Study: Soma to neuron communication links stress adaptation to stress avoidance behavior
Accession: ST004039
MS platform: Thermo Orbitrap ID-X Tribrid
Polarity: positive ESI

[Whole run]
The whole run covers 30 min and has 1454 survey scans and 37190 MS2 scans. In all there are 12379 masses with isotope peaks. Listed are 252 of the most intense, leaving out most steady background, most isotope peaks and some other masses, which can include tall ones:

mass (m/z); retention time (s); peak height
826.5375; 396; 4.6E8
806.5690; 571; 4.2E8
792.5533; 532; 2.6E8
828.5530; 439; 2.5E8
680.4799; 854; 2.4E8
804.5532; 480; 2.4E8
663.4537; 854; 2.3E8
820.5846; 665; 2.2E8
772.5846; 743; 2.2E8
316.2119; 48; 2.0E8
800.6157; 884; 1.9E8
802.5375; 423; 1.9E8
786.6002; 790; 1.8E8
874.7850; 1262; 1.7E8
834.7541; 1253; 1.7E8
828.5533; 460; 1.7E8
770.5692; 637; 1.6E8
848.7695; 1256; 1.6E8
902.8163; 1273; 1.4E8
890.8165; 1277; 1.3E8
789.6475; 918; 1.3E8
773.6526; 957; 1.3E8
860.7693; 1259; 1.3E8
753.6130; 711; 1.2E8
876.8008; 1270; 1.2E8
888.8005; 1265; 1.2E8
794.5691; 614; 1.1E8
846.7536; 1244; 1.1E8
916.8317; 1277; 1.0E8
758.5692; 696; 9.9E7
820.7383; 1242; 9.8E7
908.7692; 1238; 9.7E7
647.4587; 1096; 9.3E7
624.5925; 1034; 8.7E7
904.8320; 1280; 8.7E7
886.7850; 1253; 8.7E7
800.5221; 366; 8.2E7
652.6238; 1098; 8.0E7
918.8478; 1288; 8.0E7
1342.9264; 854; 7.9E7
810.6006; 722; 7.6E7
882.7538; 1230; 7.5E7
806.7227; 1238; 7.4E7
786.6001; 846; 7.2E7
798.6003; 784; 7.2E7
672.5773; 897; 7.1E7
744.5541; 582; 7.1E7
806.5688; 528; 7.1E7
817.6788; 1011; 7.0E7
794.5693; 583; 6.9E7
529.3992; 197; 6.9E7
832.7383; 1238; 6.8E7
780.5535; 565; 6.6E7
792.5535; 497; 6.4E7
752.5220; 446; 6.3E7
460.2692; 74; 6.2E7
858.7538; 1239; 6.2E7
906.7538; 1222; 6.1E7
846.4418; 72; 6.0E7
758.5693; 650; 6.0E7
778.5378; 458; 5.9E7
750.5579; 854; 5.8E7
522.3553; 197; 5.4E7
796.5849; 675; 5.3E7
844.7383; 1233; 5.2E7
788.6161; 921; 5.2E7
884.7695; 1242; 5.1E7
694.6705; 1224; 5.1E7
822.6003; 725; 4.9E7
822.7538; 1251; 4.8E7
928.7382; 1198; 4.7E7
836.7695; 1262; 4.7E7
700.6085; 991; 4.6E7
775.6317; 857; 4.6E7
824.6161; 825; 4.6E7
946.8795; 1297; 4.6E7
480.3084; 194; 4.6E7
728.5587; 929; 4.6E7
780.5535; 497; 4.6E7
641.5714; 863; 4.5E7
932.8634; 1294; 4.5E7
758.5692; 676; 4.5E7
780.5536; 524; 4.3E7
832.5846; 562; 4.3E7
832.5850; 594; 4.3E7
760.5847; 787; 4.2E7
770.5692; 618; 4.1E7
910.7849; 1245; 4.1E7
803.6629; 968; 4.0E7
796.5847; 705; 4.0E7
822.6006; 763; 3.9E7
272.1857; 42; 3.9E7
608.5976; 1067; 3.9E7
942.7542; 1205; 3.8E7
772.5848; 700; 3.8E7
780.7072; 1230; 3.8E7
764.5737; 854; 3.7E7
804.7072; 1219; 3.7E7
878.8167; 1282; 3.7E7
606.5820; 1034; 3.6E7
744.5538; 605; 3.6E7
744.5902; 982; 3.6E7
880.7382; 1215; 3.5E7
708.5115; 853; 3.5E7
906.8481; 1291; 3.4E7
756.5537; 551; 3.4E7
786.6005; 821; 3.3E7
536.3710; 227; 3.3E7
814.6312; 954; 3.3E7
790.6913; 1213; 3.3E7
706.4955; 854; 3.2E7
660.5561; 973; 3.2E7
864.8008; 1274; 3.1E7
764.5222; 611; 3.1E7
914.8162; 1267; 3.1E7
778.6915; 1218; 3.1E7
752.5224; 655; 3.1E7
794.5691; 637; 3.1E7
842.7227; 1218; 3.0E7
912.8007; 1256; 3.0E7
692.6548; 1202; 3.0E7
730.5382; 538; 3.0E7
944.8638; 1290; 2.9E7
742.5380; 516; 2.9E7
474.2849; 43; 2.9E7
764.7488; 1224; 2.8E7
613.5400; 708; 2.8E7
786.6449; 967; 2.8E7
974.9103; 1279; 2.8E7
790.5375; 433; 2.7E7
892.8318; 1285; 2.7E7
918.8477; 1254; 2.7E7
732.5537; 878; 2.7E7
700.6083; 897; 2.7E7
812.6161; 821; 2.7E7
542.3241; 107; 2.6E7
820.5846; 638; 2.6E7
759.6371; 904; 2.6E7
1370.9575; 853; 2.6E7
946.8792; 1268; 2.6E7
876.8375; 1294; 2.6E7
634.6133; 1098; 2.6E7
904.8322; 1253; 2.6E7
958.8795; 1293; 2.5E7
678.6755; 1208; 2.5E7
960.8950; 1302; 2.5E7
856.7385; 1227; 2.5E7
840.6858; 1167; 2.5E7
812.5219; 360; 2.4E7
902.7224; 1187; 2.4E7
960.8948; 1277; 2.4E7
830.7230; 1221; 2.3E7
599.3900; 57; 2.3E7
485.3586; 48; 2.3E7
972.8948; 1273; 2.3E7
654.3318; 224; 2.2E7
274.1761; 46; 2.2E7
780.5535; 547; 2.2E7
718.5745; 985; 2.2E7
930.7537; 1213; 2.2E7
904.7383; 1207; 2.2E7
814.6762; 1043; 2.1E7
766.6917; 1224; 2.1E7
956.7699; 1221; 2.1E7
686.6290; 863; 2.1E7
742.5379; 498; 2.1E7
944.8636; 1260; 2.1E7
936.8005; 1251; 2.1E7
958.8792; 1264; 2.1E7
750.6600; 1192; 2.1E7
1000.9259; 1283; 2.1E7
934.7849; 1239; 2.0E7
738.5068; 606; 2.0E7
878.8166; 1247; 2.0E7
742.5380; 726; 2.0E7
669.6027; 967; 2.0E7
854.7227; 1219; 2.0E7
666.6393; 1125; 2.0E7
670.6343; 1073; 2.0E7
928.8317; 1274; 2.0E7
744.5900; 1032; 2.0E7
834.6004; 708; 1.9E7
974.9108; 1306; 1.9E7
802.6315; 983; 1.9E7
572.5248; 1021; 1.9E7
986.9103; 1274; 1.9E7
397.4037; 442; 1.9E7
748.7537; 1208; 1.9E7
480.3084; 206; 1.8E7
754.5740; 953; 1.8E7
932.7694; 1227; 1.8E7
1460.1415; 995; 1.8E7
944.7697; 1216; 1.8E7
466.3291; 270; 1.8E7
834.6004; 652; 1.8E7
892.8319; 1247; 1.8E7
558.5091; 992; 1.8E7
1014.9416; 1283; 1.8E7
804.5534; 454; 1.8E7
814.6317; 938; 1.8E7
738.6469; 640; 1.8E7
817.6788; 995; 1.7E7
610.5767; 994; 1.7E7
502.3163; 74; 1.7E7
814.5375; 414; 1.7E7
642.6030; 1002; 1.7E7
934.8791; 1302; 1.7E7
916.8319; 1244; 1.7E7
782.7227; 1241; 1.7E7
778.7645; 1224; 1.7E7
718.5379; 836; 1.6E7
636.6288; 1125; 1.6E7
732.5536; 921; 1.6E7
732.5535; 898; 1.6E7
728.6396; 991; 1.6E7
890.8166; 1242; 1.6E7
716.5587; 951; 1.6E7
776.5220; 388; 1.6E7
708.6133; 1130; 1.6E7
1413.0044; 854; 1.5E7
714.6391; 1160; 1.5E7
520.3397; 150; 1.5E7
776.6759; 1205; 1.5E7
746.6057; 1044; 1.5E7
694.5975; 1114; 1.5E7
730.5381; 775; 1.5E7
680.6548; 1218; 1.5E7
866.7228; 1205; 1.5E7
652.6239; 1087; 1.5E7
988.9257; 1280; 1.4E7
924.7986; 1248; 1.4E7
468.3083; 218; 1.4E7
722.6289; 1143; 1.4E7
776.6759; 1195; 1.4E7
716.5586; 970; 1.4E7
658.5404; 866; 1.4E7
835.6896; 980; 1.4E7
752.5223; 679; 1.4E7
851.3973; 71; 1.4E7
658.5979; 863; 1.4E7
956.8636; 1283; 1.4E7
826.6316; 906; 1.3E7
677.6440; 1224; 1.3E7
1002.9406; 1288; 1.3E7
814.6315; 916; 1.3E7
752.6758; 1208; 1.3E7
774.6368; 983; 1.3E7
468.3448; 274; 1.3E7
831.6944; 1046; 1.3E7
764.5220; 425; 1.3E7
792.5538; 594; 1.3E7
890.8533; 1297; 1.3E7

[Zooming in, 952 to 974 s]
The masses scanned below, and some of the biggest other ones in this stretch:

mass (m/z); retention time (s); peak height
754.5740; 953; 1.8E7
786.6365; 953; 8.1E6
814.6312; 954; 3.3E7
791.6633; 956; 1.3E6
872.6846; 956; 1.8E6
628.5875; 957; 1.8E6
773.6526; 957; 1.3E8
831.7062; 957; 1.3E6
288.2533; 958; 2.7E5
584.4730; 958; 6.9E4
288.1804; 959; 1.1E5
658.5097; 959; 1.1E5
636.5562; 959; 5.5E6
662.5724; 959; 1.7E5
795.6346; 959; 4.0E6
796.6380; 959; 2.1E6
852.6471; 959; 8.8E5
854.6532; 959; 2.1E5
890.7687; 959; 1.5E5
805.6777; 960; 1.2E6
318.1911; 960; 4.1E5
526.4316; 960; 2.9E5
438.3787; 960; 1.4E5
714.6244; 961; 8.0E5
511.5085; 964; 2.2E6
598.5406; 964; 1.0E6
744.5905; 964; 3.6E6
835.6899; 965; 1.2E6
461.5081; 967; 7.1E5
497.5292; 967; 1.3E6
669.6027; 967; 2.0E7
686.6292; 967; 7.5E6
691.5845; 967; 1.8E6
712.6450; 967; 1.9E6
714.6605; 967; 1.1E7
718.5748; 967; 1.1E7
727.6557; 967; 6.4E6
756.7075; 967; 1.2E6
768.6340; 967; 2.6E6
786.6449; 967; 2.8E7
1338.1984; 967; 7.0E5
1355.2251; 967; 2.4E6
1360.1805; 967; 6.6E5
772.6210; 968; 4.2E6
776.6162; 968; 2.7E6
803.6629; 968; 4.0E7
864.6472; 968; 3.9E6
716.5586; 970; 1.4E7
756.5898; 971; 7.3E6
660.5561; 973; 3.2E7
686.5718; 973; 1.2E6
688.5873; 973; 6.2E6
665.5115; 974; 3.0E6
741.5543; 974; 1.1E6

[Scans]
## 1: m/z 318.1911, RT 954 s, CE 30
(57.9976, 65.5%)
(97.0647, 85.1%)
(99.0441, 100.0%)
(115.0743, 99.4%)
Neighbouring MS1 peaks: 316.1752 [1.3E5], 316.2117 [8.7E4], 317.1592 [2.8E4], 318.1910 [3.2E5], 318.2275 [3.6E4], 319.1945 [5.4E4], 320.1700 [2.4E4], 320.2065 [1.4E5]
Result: Fragments: 115.0743 C6H11O2+, 99.0441 C5H7O2+, 97.0647 C6H9O+. The ion is C15H28NO6+.
Candidates for C15H24O6 [M+NH4]+, with the chance of each: C=CC(=O)OCCOCC(C)(C)COCCOC(=O)C=C (0.07); 6-(6-prop-2-enoyloxyhexanoyloxy)hexanoic acid, C=CC(=O)OCCCCCC(=O)OCCCCCC(=O)O (0.03); something else (0.90)

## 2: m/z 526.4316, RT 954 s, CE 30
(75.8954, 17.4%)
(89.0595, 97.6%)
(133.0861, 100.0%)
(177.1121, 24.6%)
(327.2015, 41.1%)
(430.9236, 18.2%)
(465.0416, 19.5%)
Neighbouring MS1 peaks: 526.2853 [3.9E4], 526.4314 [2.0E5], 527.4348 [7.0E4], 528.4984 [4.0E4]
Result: Ion C27H60NO8+, likely [M+NH4]+ of C27H56O8; structure open.
Candidates for C27H56O8 [M+NH4]+, with the chance of each: CCCCCCCCCCCCCOCCOCCOCCOCCOCCOCCOCCO (0.19); CCCCCCCCCCCC(C)OCCOCCOCCOCCOCCOCCOCCO (in silico) (0.10); something else (0.71)

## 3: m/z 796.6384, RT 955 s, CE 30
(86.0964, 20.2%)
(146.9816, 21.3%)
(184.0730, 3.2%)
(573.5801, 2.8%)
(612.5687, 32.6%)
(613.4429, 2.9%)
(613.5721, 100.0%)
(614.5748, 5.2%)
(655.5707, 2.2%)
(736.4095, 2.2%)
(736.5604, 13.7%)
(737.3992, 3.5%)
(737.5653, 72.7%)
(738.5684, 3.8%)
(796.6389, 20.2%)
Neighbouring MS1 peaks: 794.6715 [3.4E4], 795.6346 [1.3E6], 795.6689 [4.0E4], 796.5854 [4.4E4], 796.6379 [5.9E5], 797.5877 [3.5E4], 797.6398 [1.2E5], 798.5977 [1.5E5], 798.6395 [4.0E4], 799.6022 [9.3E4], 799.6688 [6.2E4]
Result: Neutral losses: C3H9N to 737.5653. Tentative composition C44H89N2NaO6P+. The selected precursor is its M+1 isotope peak.

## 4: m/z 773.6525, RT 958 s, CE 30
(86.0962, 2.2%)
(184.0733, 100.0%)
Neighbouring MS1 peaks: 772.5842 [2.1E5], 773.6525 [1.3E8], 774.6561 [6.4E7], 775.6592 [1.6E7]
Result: Lipid SM 39:1;O2 (C44H89N2O6P, [M+H]+); chains and positions are not fixed.

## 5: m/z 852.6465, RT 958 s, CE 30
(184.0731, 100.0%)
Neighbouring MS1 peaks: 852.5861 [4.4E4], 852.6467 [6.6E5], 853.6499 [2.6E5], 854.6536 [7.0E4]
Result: Tentative composition C49H91NO8P+.

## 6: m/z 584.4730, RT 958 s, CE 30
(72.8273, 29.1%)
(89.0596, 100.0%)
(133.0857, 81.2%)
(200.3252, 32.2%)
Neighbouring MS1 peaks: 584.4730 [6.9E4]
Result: Tentatively CCCCCCCCCCCCCCOCCOCCOCCOCCOCCOCCOCCOCCO or a related isomer (C30H62O9, [M+NH4]+). A better scan would help confirm this.

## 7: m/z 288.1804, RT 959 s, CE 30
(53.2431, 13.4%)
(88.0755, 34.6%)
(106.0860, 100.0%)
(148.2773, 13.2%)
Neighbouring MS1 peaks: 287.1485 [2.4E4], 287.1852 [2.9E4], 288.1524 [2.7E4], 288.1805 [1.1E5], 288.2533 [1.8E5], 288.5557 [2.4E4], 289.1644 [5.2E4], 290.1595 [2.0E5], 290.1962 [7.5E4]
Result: Fragments: 106.0860 C4H12NO2+, 88.0755 C4H10NO+. The ion is C14H26NO5+. The spectrum may be mixed.

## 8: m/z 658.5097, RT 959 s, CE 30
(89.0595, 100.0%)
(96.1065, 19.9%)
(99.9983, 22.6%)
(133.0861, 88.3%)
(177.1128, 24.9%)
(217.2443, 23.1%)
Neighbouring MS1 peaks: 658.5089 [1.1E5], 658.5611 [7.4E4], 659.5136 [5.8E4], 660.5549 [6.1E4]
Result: Assigned product ions: 177.1128 C8H17O4+, 133.0861 C6H13O3+, 89.0595 C4H9O2+. Ion C33H72NO11+, likely [M+NH4]+ of C33H68O11; structure open.
Candidates for C33H68O11 [M+NH4]+, with the chance of each: C13-Alcohol-10-ethoxylate, CCCCCCCCCCCCCOCCOCCOCCOCCOCCOCCOCCOCCOCCOCCO (0.22); something else (0.78)

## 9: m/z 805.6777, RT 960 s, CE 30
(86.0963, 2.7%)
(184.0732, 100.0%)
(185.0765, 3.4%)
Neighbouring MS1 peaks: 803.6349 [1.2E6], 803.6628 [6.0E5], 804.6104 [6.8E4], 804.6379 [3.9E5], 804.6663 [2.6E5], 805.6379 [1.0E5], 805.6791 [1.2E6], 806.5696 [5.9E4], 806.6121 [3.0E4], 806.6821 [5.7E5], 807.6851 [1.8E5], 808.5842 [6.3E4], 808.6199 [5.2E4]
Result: Tentative composition C45H94N2O7P+.

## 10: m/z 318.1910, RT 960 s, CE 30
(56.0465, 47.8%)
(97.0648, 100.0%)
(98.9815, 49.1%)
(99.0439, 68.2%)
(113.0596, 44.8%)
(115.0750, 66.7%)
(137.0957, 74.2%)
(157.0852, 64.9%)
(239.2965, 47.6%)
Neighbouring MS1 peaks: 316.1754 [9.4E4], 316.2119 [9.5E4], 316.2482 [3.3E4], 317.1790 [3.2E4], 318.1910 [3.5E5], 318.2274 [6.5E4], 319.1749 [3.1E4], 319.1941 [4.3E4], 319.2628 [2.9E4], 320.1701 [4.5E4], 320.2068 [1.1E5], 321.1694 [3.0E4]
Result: Fragment formulas: 157.0852 C8H13O3+, 137.0957 C9H13O+, 115.0750 C6H11O2+, 113.0596 C6H9O2+, 99.0439 C5H7O2+, 97.0648 C6H9O+. Tentative composition C15H28NO6+.

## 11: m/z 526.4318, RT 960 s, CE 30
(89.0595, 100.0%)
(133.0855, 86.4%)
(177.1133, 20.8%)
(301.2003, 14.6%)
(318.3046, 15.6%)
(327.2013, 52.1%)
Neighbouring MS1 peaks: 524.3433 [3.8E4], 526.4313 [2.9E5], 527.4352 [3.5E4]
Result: Ion C27H60NO8+, likely [M+NH4]+ of C27H56O8; structure open.
Candidates for C27H56O8 [M+NH4]+, with the chance of each: CCCCCCCCCCCCCOCCOCCOCCOCCOCCOCCOCCO (0.19); CCCCCCCCCCCC(C)OCCOCCOCCOCCOCCOCCOCCO (in silico) (0.10); something else (0.71)

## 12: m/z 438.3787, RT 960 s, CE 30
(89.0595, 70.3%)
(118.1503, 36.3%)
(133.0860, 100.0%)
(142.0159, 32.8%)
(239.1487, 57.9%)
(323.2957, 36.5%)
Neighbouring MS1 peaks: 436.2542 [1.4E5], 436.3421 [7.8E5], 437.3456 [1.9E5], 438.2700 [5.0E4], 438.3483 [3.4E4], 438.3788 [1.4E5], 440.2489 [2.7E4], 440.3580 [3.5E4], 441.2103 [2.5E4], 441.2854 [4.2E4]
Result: Ion C23H52NO6+, likely [M+NH4]+ of C23H48O6; structure open. Class: Organooxygen compounds.
Candidates for C23H48O6 [M+NH4]+, with the chance of each: 2-[2-[2-[2-(2-tridecoxyethoxy)ethoxy]ethoxy]ethoxy]ethanol, CCCCCCCCCCCCCOCCOCCOCCOCCOCCO (0.15); CCCCCCCCCCCC(C)OCCOCCOCCOCCOCCO (in silico) (0.05); something else (0.80)

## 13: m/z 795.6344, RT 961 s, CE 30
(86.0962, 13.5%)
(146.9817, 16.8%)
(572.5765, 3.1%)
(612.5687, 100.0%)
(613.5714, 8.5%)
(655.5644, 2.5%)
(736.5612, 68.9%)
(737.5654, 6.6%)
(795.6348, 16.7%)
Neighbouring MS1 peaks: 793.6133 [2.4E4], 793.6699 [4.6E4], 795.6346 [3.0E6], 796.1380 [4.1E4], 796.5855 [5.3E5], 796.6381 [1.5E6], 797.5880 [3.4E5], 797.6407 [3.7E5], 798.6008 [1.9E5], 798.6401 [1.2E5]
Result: Elutes with scan 4, and together they fit one molecule, C44H89N2O6P, as [M+H]+ there and [M+Na]+ here. That would make the ion C44H89N2NaO6P+.

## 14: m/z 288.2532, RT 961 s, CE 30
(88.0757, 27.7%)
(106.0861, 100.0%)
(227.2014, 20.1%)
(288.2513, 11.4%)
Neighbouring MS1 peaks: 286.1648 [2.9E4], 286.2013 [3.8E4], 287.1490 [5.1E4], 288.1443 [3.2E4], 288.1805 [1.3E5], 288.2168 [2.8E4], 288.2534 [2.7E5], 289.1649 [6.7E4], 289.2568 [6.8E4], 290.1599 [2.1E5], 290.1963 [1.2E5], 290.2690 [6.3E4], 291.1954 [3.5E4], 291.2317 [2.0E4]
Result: Fragment formulas: 106.0861 C4H12NO2+, 88.0757 C4H10NO+. [M+H]+ of C16H33NO3: Lauryl diethanolamide, CCCCCCCCCCCC(=O)N(CCO)CCO, or an isomer much like it.
Candidates for C16H33NO3 [M+H]+, with the chance of each: Lauryl diethanolamide, CCCCCCCCCCCC(=O)N(CCO)CCO (0.16); something else (0.84)

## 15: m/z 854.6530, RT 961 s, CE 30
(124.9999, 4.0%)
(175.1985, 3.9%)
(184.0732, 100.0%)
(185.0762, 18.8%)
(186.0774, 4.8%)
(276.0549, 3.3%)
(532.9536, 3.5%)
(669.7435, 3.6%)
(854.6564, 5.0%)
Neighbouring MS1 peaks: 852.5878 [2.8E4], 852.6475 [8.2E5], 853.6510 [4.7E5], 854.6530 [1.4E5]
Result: Tentative composition C49H91NO8P+.

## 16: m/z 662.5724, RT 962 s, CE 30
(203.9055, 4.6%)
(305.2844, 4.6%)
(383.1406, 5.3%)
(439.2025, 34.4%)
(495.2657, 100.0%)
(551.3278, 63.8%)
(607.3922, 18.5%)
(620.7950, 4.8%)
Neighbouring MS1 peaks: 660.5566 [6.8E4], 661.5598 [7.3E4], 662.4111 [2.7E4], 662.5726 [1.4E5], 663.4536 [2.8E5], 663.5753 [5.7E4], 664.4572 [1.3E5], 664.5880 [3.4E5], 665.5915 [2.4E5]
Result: The ion is C41H76NO5+. Some main peaks are unassigned, so the spectrum may be mixed.

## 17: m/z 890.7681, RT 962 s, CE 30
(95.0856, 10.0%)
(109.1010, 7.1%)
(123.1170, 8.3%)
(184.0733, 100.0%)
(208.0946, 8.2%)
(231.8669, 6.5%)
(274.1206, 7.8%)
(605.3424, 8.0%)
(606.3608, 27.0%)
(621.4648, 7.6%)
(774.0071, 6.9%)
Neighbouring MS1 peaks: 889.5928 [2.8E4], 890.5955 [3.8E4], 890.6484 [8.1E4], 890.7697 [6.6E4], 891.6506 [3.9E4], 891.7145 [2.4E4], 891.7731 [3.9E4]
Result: Small ions: 123.1170 C9H15+, 109.1010 C8H13+, 95.0856 C7H11+. The spectrum may be mixed.

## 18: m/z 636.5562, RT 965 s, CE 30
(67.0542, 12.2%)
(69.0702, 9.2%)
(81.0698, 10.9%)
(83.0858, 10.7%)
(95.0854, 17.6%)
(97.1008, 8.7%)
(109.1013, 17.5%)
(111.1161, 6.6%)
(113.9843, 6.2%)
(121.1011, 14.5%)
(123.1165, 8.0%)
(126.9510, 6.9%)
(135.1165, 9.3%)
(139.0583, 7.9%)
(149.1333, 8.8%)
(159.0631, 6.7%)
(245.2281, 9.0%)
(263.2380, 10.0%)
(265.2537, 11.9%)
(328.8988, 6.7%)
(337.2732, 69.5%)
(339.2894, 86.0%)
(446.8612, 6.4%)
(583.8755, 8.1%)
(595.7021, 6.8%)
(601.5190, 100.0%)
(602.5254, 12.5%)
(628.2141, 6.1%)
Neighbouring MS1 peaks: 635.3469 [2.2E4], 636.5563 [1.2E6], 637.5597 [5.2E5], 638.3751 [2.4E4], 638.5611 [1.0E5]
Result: Assigned product ions: 601.5190 C39H69O4+, 339.2894 C21H39O3+, 337.2732 C21H37O3+, 95.0854 C7H11+. Level 3: DG 18:1_18:2 | C39H70O5 | [M+NH4]+.

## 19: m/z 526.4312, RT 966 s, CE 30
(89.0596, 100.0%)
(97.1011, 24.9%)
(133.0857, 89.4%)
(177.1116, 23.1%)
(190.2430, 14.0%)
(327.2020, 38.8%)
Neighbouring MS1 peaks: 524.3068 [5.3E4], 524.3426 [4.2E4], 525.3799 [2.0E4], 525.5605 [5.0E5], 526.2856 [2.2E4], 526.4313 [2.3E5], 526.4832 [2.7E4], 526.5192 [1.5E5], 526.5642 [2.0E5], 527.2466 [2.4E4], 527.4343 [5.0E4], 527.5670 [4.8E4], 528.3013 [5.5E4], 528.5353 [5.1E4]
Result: Ion C27H60NO8+, likely [M+NH4]+ of C27H56O8; structure open. Class: Organooxygen compounds.
Candidates for C27H56O8 [M+NH4]+, with the chance of each: CCCCCCCCCCCCCOCCOCCOCCOCCOCCOCCOCCO (0.19); CCCCCCCCCCCC(C)OCCOCCOCCOCCOCCOCCOCCO (in silico) (0.10); something else (0.71)

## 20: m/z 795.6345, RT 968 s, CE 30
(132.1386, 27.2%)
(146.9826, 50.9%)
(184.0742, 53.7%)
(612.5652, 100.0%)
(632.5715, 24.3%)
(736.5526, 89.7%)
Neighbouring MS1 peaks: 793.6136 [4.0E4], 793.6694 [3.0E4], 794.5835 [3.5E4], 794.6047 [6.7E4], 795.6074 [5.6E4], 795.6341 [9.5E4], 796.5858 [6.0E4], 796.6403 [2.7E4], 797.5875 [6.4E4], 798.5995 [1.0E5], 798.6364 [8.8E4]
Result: Appears at about the same time as scan 4, and together they fit one molecule, C44H89N2O6P, as [M+H]+ there and [M+Na]+ here. That would make the ion C44H89N2NaO6P+.

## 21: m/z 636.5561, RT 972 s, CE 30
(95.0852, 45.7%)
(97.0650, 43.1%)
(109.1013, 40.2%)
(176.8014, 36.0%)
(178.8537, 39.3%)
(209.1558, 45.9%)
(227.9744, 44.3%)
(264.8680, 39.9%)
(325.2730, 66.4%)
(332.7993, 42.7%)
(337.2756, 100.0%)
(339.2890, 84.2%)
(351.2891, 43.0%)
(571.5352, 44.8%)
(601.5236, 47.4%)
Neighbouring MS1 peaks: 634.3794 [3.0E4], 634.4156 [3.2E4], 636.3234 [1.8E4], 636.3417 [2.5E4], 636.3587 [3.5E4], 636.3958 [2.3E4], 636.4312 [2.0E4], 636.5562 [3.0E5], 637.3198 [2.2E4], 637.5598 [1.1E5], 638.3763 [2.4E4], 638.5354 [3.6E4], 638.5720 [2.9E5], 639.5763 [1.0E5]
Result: Assigned product ions: 339.2890 C21H39O3+, 325.2730 C20H37O3+, 95.0852 C7H11+. The ion is C39H74NO5+. Class: Glycerolipids.

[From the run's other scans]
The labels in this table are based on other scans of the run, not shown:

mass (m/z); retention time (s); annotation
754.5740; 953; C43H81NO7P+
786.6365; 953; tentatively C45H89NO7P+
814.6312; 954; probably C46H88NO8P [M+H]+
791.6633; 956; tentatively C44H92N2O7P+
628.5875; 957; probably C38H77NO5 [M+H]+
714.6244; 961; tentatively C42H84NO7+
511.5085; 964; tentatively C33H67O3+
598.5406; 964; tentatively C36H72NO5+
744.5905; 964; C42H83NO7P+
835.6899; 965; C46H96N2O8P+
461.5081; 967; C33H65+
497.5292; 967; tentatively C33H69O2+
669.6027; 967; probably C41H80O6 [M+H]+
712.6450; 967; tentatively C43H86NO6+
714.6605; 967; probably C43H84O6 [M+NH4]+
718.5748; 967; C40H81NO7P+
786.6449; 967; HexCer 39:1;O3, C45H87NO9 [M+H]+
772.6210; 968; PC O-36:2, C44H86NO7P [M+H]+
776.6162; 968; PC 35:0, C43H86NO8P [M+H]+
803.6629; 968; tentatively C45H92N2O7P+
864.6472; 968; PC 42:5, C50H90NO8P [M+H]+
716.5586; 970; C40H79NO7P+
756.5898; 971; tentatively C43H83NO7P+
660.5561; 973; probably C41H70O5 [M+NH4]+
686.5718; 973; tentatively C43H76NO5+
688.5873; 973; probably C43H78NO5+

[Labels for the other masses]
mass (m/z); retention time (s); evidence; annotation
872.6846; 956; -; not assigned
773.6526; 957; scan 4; SM 39:1;O2, C44H89N2O6P [M+H]+
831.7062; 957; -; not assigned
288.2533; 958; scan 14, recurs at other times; Lauryl diethanolamide or an isomer, C16H33NO3 [M+H]+, usually a lab contaminant (perhaps background, or a peak's tail)
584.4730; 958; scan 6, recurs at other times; tentatively CCCCCCCCCCCCCCOCCOCCOCCOCCOCCOCCOCCOCCO or an isomer, C30H62O9 [M+NH4]+, usually a lab contaminant (perhaps background, or a peak's tail)
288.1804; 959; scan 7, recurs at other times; C14H26NO5+ (the spectrum may be mixed) (perhaps background, or a peak's tail)
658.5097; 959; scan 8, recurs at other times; probably C33H68O11 [M+NH4]+ (perhaps background, or a peak's tail)
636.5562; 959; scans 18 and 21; DG 18:1_18:2, C39H70O5 [M+NH4]+
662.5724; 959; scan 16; probably C41H76NO5+ (the spectrum may be mixed)
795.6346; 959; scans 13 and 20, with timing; probably [M+Na]+ of the molecule that gives 773.6526 (SM 39:1;O2)
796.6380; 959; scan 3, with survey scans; probably an isotope peak of 795.6346
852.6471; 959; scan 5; tentatively C49H91NO8P+
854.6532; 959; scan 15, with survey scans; probably an isotope peak of 852.6471
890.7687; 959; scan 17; not assigned
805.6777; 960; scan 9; tentatively C45H94N2O7P+
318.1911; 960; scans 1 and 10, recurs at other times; C15H28NO6+ (perhaps background, or a peak's tail)
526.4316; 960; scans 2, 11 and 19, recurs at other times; probably C27H56O8 [M+NH4]+ (perhaps background, or a peak's tail)
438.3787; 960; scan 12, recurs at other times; probably C23H48O6 [M+NH4]+ (perhaps background, or a peak's tail)
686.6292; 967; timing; probably [M+NH4]+ of the molecule that gives 669.6027 (C41H80O6)
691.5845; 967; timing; probably [M+Na]+ of the molecule that gives 669.6027 (C41H80O6)
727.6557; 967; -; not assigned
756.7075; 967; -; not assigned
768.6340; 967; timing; probably [M+H-H2O]+ of the molecule that gives 786.6449 (HexCer 39:1;O3)
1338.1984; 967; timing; probably [2M+H]+ of the molecule that gives 669.6027 (C41H80O6)
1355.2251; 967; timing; probably [2M+NH4]+ of the molecule that gives 669.6027 (C41H80O6)
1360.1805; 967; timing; probably [2M+Na]+ of the molecule that gives 669.6027 (C41H80O6)
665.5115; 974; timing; probably [M+Na]+ of the molecule that gives 660.5561 (C41H70O5)
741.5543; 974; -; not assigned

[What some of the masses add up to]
- At 957 s, 2 masses probably come from one molecule, SM 39:1;O2 (C44H89N2O6P): 773.6526 [M+H]+ and 795.6346 [M+Na]+.
- At 967 s, 2 masses probably come from one molecule, HexCer 39:1;O3 (C45H87NO9): 786.6449 [M+H]+ and 768.6340 [M+H-H2O]+.
- At 967 s, 6 masses probably come from one molecule, C41H80O6: 669.6027 [M+H]+, 691.5845 [M+Na]+, 686.6292 [M+NH4]+, 1338.1984 [2M+H]+, 1360.1805 [2M+Na]+ and 1355.2251 [2M+NH4]+.
- At 973 s, 2 masses probably come from one molecule, C41H70O5: 660.5561 [M+NH4]+ and 665.5115 [M+Na]+.